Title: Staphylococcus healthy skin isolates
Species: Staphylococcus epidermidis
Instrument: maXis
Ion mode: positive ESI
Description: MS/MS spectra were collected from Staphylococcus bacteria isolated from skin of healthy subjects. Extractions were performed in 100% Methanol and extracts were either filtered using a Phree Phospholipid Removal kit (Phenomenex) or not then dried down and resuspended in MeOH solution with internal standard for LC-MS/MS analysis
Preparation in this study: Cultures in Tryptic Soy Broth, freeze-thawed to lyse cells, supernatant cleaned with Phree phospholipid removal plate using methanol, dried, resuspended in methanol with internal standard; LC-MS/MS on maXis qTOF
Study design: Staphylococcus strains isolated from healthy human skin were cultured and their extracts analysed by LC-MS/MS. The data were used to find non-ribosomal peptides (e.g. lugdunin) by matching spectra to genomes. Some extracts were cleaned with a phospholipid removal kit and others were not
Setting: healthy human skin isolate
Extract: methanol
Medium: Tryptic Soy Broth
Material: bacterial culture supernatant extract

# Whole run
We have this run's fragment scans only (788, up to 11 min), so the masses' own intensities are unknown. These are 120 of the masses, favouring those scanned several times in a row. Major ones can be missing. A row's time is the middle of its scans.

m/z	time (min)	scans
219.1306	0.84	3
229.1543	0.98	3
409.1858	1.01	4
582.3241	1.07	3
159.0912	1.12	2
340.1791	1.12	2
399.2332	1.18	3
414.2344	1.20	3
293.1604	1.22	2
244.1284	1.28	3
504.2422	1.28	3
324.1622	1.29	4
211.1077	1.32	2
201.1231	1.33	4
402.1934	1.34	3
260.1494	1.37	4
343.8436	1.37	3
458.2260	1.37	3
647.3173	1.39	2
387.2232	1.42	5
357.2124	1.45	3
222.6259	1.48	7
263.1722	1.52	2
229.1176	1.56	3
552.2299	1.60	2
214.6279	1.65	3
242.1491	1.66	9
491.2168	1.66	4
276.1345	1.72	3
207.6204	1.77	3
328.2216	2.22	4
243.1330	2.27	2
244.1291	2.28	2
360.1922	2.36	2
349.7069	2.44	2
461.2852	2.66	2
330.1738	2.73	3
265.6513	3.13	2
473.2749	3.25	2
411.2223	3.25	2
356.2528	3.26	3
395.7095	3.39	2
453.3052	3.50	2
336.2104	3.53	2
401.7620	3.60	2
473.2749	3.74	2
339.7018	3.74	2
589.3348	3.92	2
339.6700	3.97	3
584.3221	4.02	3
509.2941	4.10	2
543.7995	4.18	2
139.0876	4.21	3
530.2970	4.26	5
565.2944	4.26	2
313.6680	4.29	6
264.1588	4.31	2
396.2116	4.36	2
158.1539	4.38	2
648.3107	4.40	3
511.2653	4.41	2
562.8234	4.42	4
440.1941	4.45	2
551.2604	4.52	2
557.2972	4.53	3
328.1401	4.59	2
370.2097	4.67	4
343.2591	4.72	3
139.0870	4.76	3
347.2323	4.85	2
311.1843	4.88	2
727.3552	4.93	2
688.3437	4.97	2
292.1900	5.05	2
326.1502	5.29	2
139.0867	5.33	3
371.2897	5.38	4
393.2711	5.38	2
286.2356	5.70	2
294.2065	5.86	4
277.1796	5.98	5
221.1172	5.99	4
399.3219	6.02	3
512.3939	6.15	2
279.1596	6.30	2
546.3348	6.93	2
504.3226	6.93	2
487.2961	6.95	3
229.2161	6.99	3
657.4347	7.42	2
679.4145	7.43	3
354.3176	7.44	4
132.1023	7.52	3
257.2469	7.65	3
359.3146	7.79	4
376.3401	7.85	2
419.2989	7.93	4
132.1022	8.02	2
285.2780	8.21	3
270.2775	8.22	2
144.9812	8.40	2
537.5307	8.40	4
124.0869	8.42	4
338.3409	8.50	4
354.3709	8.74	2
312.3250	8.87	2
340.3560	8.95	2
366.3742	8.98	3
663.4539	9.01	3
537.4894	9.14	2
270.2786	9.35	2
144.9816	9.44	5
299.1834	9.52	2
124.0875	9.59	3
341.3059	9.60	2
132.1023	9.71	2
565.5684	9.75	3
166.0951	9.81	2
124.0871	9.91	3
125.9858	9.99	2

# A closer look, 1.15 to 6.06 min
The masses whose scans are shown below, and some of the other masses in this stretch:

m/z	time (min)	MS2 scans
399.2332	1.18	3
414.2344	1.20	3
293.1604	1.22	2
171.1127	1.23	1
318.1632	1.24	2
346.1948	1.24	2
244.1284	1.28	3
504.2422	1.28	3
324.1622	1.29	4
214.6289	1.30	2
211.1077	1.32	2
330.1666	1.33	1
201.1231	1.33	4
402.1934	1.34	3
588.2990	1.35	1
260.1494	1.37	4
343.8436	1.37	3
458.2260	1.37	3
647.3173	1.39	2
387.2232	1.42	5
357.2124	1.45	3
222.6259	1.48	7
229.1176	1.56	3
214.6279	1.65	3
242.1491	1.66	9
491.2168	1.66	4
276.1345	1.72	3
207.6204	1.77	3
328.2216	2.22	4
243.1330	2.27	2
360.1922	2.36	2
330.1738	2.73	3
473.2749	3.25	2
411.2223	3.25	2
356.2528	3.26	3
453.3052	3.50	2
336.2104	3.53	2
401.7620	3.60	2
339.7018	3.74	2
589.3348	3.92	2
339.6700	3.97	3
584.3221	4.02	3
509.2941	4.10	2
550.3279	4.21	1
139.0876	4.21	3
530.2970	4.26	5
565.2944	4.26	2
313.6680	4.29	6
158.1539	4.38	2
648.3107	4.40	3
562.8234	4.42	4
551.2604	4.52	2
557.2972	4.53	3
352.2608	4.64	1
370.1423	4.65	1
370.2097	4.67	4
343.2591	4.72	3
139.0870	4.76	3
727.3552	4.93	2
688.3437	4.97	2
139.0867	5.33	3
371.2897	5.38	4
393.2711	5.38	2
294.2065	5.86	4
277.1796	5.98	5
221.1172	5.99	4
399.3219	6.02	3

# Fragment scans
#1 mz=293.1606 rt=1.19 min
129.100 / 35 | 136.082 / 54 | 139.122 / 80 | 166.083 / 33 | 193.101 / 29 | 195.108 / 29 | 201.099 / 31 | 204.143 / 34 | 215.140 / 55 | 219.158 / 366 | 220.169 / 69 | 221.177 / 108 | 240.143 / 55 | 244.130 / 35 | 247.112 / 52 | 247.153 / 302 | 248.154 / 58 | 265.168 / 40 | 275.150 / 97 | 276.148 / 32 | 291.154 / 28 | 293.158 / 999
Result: Best ion formula, uncertain: C14H21N4O3+. This scan alone may not settle the call.
Peak assignments: m/z 139.122 C8H15N2+; m/z 201.099 C7H13N4O3+ loss of C7H8; m/z 215.140 C10H19N2O3+ loss of C4H2N2; m/z 219.158 C12H19N4+ loss of C2H2O3; m/z 221.177 C12H21N4+ loss of C2O3; m/z 247.153 C13H19N4O+ loss of CH2O2; m/z 265.168 C13H21N4O2+ loss of CO; m/z 275.150 C14H19N4O2+ loss of H2O

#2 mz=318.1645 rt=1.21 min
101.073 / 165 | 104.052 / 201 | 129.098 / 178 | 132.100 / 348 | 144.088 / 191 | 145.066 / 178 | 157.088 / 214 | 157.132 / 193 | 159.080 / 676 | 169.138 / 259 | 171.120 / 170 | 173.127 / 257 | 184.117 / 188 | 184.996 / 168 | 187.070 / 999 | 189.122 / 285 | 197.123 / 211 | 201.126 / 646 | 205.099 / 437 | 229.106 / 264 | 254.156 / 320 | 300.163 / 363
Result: Best ion formula, uncertain: C13H24N3O6+. This scan alone may not settle the call.
Peak assignments: m/z 101.073 C4H9N2O+; m/z 132.100 C6H14NO2+; m/z 145.066 C10H9O+; m/z 157.132 C8H17N2O+; m/z 159.080 C11H11O+; m/z 173.127 C8H17N2O2+; m/z 187.070 C7H11N2O4+; m/z 189.122 C8H17N2O3+; m/z 205.099 C11H13N2O2+; m/z 229.106 C11H17O5+ loss of C2H7N3O
Ranked candidates for C13H23N3O6 [M+H]+: Glu-Gly-Ile, CCC(C)C(NC(=O)CNC(=O)C(N)CCC(=O)O)C(=O)O: 0.12; Glu-Gly-Leu, CC(C)CC(NC(=O)CNC(=O)C(N)CCC(=O)O)C(=O)O: 0.04; not listed: 0.84

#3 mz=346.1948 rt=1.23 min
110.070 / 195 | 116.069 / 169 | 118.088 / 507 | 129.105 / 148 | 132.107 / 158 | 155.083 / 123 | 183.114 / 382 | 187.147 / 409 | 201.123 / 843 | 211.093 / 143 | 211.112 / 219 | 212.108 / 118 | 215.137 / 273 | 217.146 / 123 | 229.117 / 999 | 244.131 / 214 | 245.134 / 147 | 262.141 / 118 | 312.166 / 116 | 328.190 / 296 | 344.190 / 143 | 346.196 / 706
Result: Ion C15H28N3O6+, likely [M+H]+ of C15H27N3O6; structure open.
Peak assignments: m/z 110.070 C5H8N3+; m/z 116.069 C5H10NO2+; m/z 118.088 C5H12NO2+; m/z 155.083 C12H11+; m/z 183.114 C9H15N2O2+; m/z 187.147 C14H19+; m/z 201.123 C9H17N2O3+; m/z 211.093 C6H15N2O6+; m/z 212.108 C14H14NO+; m/z 215.137 C10H19N2O3+; m/z 229.117 C10H17N2O4+; m/z 244.131 C10H18N3O4+
Ranked candidates for C15H27N3O6 [M+H]+: Glu-Val-Val, CC(C)C(NC(=O)C(NC(=O)C(N)CCC(=O)O)C(C)C)C(=O)O: 0.36; not listed: 0.64

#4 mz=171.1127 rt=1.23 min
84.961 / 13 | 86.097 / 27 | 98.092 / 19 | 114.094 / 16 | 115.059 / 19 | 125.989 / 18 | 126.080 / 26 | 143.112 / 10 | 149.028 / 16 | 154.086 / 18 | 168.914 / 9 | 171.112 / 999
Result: Best ion formula, uncertain: C8H15N2O2+. May be an in-source fragment.

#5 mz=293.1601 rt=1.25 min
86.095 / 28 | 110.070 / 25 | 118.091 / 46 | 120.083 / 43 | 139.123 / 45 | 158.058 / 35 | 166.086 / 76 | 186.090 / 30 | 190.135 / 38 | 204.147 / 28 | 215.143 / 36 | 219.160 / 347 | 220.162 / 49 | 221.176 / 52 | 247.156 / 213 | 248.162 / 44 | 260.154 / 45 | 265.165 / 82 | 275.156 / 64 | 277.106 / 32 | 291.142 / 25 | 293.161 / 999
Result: Best ion formula, uncertain: C14H21N4O3+. This scan alone may not settle the call.
Peak assignments: m/z 86.095 C5H12N+; m/z 110.070 C5H8N3+; m/z 139.123 C8H15N2+; m/z 166.086 C9H12NO2+; m/z 186.090 C12H12NO+; m/z 219.160 C12H19N4+ loss of C2H2O3; m/z 221.176 C12H21N4+ loss of C2O3; m/z 247.156 C13H19N4O+ loss of CH2O2; m/z 265.165 C13H21N4O2+ loss of CO; m/z 293.161 C14H21N4O3+ (precursor)

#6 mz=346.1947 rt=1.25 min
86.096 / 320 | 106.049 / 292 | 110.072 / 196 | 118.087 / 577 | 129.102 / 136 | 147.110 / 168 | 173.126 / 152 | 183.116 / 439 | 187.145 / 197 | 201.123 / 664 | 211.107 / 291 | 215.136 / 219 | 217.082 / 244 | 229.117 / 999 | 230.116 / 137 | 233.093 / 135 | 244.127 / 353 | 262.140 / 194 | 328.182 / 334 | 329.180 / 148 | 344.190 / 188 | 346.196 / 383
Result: [M+H]+ of C15H27N3O6; a weak lead is Glu-Val-Val, CC(C)C(NC(=O)C(NC(=O)C(N)CCC(=O)O)C(C)C)C(=O)O or something close to it.
Peak assignments: m/z 86.096 C5H12N+; m/z 106.049 C3H8NO3+; m/z 110.072 C5H8N3+; m/z 118.087 C5H12NO2+; m/z 129.102 C6H13N2O+; m/z 173.126 C8H17N2O2+; m/z 183.116 C14H15+; m/z 187.145 C9H19N2O2+; m/z 201.123 C9H17N2O3+; m/z 211.107 C10H15N2O3+; m/z 215.136 C10H19N2O3+; m/z 217.082 C8H13N2O5+; m/z 229.117 C10H17N2O4+; m/z 233.093 C12H13N2O3+; m/z 244.127 C10H18N3O4+; m/z 346.196 C15H28N3O6+ (precursor)
Ranked candidates for C15H27N3O6 [M+H]+: Glu-Val-Val, CC(C)C(NC(=O)C(NC(=O)C(N)CCC(=O)O)C(C)C)C(=O)O: 0.36; not listed: 0.64

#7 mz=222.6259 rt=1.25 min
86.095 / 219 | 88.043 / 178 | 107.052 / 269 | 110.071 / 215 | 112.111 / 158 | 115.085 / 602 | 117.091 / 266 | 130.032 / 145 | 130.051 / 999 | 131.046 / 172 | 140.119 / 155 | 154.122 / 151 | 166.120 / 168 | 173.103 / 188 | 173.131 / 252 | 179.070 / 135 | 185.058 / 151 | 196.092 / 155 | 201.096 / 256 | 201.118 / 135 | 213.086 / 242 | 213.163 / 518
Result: No formula scored well. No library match.

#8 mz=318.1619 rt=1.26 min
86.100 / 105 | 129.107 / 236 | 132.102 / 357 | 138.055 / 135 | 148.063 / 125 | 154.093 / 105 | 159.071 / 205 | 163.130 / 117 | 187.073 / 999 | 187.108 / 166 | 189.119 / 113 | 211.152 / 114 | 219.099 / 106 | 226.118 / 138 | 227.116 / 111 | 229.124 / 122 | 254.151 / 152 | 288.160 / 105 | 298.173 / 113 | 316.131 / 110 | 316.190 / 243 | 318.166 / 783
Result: Best ion formula, uncertain: C13H24N3O6+. This scan alone may not settle the call.
Peak assignments: m/z 132.102 C6H14NO2+; m/z 138.055 C7H8NO2+; m/z 187.073 C7H11N2O4+; m/z 187.108 C8H15N2O3+; m/z 219.099 C8H15N2O5+ loss of C5H9NO; m/z 226.118 C10H16N3O3+ loss of C3H8O3; m/z 254.151 C12H20N3O3+ loss of CH2O2 + H2O; m/z 318.166 C13H24N3O6+ (precursor)
Ranked candidates for C13H23N3O6 [M+H]+: Glu-Gly-Ile, CCC(C)C(NC(=O)CNC(=O)C(N)CCC(=O)O)C(=O)O: 0.11; Glu-Gly-Leu, CC(C)CC(NC(=O)CNC(=O)C(N)CCC(=O)O)C(=O)O: 0.03; not listed: 0.86

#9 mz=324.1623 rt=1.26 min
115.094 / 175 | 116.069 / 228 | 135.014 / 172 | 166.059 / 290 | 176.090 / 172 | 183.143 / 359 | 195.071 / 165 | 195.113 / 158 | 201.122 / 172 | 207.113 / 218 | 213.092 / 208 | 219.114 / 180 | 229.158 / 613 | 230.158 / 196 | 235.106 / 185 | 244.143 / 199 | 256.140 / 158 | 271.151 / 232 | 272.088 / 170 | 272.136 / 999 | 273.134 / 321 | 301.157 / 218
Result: Losses from the precursor: C2H8NO4P to 183.143. Low-mass fragments fit 116.069 C5H10NO2+. No formula scored well. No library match.

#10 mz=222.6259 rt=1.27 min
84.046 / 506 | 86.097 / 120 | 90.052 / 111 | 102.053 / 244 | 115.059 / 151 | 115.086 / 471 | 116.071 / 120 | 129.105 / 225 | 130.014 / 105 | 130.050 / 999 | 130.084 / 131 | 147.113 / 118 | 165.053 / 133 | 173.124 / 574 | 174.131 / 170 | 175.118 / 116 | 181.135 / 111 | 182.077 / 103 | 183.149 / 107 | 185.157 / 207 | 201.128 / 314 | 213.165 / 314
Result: No formula scored well. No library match.

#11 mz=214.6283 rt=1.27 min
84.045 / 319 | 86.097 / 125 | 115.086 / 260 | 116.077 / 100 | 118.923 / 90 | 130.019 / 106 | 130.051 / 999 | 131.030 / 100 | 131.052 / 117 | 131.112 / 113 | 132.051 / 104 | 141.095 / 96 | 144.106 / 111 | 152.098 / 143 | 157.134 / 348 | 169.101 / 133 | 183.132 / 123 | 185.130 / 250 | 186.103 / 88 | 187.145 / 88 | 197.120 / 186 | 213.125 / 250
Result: No formula scored well. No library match.

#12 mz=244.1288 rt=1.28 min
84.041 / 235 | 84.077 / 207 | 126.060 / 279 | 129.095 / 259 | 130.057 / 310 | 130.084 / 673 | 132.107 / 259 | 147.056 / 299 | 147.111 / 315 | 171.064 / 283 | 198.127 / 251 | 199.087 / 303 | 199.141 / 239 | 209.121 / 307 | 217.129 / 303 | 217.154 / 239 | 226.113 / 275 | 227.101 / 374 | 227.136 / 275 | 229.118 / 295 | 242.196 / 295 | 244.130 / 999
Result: Losses from the precursor: NH3 to 227.101. Low-mass fragments fit 147.111 C6H15N2O2+. No formula scored well. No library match.

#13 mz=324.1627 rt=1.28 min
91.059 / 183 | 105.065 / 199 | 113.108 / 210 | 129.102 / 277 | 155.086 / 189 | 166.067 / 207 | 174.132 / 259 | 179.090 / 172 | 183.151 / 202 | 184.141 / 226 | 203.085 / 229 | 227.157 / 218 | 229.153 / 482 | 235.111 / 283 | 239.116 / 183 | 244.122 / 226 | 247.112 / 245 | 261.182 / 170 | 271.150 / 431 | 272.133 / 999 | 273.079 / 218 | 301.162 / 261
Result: Low-mass fragments fit 113.108 C6H13N2+. No formula scored well. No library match.

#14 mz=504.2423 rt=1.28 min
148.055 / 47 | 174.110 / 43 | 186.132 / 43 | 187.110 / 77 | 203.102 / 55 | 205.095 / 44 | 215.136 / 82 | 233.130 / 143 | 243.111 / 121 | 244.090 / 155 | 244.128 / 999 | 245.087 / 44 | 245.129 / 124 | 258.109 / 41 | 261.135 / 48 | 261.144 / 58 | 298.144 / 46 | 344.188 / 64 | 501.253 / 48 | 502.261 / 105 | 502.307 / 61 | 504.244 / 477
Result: Ion C24H34N5O7+, likely [M+H]+ of C24H33N5O7; structure open. Class: Polypeptides. This scan alone may not settle the call.
Peak assignments: m/z 203.102 C8H15N2O4+; m/z 244.128 C10H18N3O4+; m/z 245.087 C8H13N4O5+; m/z 258.109 C10H16N3O5+; m/z 261.144 C11H21N2O5+; m/z 298.144 C18H20NO3+; m/z 504.244 C24H34N5O7+ (precursor)
Ranked candidates for C24H33N5O7 [M+H]+: NC(=O)CCC(NC(=O)C1CCCN1C(=O)C(Cc1ccc(O)cc1)NC(=O)C1CCCN1)C(=O)O (in silico): 0.17; not listed: 0.83

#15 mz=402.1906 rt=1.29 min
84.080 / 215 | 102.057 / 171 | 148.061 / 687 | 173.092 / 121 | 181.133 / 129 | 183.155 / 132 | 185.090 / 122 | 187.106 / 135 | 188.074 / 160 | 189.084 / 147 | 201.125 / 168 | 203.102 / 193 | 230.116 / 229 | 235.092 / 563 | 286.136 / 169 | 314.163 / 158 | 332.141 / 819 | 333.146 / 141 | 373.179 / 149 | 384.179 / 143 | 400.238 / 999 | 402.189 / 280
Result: Losses from the precursor: H2O to 384.179. Low-mass fragments fit 84.080 C5H10N+. Possible markers: 84.080 (lysine or pipecolate immonium). No formula scored well. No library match.

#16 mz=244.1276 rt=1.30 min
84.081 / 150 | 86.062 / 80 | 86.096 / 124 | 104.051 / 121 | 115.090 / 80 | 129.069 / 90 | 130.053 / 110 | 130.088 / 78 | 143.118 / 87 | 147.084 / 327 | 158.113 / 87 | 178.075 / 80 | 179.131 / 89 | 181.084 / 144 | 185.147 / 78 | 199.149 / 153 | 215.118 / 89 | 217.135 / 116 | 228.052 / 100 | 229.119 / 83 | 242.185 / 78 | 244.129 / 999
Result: Low-mass fragments fit 86.096 C5H12N+, 84.081 C5H10N+. Possible markers: 86.096 (leucine or isoleucine immonium), 84.081 (lysine or pipecolate immonium). No formula scored well. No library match.

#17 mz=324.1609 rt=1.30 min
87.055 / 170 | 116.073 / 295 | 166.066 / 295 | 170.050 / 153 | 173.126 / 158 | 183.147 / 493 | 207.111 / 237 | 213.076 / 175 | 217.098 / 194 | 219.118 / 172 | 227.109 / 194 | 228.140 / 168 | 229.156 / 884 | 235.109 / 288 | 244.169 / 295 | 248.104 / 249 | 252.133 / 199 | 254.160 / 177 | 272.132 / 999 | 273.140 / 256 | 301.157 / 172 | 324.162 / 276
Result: Low-mass fragments fit 87.055 C3H7N2O+. No formula scored well. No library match.

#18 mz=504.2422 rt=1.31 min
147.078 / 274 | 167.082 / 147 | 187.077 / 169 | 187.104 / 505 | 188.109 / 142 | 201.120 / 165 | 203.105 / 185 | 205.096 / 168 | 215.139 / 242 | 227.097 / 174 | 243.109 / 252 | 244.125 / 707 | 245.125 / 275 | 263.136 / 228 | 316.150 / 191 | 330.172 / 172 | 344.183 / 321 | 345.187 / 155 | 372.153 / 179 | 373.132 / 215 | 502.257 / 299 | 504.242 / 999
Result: Ion C24H34N5O7+, likely [M+H]+ of C24H33N5O7; structure open. Class: Polypeptides. This scan alone may not settle the call.
Peak assignments: m/z 147.078 C5H11N2O3+; m/z 167.082 C8H11N2O2+; m/z 187.077 C12H11O2+; m/z 205.096 C11H13N2O2+; m/z 215.139 C10H19N2O3+; m/z 227.097 C5H15N4O6+; m/z 243.109 C9H15N4O4+; m/z 244.125 C5H18N5O6+; m/z 245.125 C9H17N4O4+; m/z 504.242 C24H34N5O7+ (precursor)
Ranked candidates for C24H33N5O7 [M+H]+: NC(=O)CCC(NC(=O)C1CCCN1C(=O)C(Cc1ccc(O)cc1)NC(=O)C1CCCN1)C(=O)O (in silico): 0.17; not listed: 0.83

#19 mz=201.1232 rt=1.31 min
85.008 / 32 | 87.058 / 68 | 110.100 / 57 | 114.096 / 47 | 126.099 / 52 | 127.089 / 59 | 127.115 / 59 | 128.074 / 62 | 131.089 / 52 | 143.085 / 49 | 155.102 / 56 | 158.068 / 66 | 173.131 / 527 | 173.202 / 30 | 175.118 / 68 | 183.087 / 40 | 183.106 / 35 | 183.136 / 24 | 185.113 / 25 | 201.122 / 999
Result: Ion formula C9H17N2O3+; adduct and structure open. This scan alone may not settle the call.

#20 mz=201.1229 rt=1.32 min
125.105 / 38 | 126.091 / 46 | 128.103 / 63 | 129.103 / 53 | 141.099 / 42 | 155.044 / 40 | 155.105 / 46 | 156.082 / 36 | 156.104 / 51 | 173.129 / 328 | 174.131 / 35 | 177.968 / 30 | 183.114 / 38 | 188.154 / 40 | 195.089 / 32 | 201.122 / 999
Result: Best ion formula, uncertain: C9H17N2O3+.
Peak assignments: m/z 126.091 C7H12NO+ loss of C2H5NO2; m/z 129.103 C6H13N2O+ loss of C3H4O2; m/z 173.129 C8H17N2O2+ loss of CO; m/z 183.114 C9H15N2O2+ loss of H2O; m/z 201.122 C9H17N2O3+ (precursor)
Ranked candidates for C9H16N2O3 [M+H]+: CC(C)CC1N=C(O)C(CO)N=C1O: 0.17; 3-[(1R)-1-hydroxyethyl]-6-propan-2-ylpiperazine-2,5-dione, CC(C)C1NC(=O)C(C(C)O)NC1=O: 0.08; Cyclo-(Ile-Ser), CCC(C)C1NC(=O)C(CO)NC1=O: 0.03; not listed: 0.72

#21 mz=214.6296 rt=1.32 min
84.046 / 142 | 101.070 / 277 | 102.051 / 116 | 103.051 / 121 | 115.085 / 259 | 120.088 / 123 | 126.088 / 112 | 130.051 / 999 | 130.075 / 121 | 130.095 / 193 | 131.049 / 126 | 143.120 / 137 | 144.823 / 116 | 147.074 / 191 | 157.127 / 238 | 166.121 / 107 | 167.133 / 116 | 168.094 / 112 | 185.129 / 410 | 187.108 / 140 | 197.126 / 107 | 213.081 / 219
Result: No formula scored well. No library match.

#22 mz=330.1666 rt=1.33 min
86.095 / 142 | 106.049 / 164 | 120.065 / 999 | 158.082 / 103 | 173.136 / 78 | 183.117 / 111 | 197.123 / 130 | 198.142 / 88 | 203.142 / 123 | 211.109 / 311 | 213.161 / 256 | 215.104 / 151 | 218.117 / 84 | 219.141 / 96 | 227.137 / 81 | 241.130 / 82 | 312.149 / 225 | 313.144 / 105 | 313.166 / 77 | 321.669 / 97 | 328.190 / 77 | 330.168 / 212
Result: Best ion formula, uncertain: C14H24N3O6+. This scan alone may not settle the call.
Peak assignments: m/z 86.095 C5H12N+; m/z 106.049 C3H8NO3+; m/z 120.065 C4H10NO3+; m/z 158.082 C7H12NO3+; m/z 211.109 C10H15N2O3+; m/z 213.161 C11H21N2O2+; m/z 215.104 C9H15N2O4+; m/z 218.117 C13H16NO2+; m/z 227.137 C11H19N2O3+; m/z 330.168 C14H24N3O6+ (precursor)

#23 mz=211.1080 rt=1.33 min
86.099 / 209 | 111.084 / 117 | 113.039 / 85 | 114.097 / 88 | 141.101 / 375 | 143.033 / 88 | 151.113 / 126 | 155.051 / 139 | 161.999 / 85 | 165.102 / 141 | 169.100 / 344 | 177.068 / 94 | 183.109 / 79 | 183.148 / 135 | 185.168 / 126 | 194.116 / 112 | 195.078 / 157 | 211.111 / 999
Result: Losses from the precursor: CH2O2 to 165.102. No formula scored well. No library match.

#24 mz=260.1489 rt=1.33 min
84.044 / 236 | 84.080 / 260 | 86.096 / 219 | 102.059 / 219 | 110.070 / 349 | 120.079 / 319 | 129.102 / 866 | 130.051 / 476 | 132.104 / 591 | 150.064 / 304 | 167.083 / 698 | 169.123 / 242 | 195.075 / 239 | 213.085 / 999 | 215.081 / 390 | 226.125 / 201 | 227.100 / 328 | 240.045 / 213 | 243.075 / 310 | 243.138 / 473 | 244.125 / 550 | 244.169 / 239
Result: Best ion formula, uncertain: C12H22NO5+. This scan alone may not settle the call. Some main peaks are unassigned, so the spectrum may be mixed.

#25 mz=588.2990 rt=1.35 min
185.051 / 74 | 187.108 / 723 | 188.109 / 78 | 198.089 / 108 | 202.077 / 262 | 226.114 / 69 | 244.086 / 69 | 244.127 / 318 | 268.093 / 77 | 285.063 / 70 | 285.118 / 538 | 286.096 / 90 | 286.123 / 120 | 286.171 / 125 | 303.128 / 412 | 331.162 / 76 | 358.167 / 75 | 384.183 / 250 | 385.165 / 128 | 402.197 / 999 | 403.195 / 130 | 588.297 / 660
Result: Best ion formula, uncertain: C24H42N7O10+.
Peak assignments: m/z 187.108 C8H15N2O3+; m/z 226.114 C5H16N5O5+; m/z 286.171 C8H24N5O6+; m/z 588.297 C24H42N7O10+ (precursor)

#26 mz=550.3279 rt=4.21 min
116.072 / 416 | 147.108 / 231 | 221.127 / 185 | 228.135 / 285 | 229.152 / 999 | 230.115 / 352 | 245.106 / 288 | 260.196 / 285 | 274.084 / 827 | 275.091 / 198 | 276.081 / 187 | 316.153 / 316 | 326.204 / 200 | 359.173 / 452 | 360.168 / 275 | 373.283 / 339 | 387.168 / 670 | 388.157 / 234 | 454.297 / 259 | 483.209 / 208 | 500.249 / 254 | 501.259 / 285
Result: Low-mass fragments fit 116.072 C5H10NO2+. No formula scored well. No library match.

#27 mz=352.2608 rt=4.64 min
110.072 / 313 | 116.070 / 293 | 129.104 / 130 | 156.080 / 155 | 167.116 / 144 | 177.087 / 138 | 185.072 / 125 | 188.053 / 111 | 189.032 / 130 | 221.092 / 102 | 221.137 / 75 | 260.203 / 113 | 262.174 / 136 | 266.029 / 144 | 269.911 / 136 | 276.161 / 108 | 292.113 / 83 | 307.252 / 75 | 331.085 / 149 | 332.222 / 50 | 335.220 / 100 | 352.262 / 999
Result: Low-mass fragments fit 129.104 C6H13N2O+, 116.070 C5H10NO2+. No formula scored well. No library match.

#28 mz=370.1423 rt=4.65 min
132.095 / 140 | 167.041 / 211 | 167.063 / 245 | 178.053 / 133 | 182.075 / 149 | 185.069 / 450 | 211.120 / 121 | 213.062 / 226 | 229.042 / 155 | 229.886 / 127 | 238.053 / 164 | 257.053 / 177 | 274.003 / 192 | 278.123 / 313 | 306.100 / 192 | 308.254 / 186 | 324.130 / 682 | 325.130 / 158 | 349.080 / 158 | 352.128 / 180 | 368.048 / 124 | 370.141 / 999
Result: Losses from the precursor: C8H13NO5 to 167.063. Formula candidates: C16H24N3O5S+, score 0.21. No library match.

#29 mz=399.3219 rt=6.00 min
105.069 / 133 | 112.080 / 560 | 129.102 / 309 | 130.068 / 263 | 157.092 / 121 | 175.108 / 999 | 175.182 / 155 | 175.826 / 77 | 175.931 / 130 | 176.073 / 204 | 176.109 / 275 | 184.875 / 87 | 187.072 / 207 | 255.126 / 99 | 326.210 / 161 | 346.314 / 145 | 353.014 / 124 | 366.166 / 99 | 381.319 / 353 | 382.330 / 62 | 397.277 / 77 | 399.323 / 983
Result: Ion C22H43N2O4+, likely [M+H]+ of C22H42N2O4; structure open. Class: Carboxylic acids and derivatives. This scan alone may not settle the call.
Peak assignments: m/z 105.069 C8H9+; m/z 129.102 C6H13N2O+; m/z 175.108 C7H15N2O3+; m/z 175.182 C9H23N2O+; m/z 187.072 C7H11N2O4+; m/z 399.323 C22H43N2O4+ (precursor)
Ranked candidates for C22H42N2O4 [M+H]+: CCCCCCCCCCCCCCC(=O)NC(CCCNC(C)=O)C(=O)O (in silico): 0.14; CCCCCCCCCCCCCCC(=O)NCCCC(NC(C)=O)C(=O)O (in silico): 0.05; not listed: 0.81

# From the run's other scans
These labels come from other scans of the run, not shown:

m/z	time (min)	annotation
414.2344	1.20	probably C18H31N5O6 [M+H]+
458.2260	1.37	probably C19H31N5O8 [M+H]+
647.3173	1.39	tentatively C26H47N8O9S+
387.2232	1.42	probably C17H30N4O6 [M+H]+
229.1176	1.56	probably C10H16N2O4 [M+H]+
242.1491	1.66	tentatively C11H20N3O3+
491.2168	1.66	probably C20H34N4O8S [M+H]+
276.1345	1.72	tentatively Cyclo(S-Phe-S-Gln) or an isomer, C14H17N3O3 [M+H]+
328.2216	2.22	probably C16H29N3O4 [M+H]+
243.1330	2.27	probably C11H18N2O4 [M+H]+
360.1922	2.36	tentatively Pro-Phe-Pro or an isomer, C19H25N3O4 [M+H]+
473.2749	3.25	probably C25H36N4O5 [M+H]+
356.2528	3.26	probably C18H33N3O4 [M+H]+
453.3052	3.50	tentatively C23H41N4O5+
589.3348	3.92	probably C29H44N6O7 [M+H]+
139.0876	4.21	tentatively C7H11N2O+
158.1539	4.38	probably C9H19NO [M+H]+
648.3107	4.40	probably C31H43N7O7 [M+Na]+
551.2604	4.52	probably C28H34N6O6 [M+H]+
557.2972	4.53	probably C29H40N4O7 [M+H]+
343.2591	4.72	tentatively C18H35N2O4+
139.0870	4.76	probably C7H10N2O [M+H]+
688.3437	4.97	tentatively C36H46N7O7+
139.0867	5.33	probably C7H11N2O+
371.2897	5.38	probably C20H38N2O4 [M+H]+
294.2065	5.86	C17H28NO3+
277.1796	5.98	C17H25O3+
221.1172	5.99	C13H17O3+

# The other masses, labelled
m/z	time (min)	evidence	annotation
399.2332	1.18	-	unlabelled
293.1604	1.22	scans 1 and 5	tentatively C14H21N4O3+
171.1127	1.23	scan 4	tentatively C8H15N2O2+
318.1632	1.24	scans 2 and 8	tentatively C13H24N3O6+
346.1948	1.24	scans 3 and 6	tentatively Glu-Val-Val or an isomer, C15H27N3O6 [M+H]+
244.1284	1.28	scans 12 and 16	unlabelled
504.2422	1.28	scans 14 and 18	probably C24H33N5O7 [M+H]+
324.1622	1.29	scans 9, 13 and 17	unlabelled
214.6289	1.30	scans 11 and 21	unlabelled
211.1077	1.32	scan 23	unlabelled
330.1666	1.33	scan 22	tentatively C14H24N3O6+
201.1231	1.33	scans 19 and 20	probably C9H17N2O3+
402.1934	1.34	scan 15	unlabelled
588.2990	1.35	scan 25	tentatively C24H42N7O10+
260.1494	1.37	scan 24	tentatively C12H22NO5+ (the spectrum may be mixed)
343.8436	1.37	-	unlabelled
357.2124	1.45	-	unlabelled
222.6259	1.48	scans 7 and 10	unlabelled
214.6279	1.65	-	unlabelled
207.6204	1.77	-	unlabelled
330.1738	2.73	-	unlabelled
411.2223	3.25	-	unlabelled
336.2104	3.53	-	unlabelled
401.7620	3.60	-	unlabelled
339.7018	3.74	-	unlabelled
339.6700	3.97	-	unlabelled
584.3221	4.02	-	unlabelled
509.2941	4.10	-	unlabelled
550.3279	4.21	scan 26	unlabelled
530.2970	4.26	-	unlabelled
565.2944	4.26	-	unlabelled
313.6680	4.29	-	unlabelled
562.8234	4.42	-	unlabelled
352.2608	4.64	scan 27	unlabelled
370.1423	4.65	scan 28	unlabelled
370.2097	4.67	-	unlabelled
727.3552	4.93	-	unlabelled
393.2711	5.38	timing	probably [M+Na]+ of the molecule that gives 371.2897 (C20H38N2O4)
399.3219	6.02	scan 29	probably C22H42N2O4 [M+H]+

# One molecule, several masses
- At 5.38 min, 2 masses probably come from one molecule, C20H38N2O4: 371.2897 [M+H]+ and 393.2711 [M+Na]+.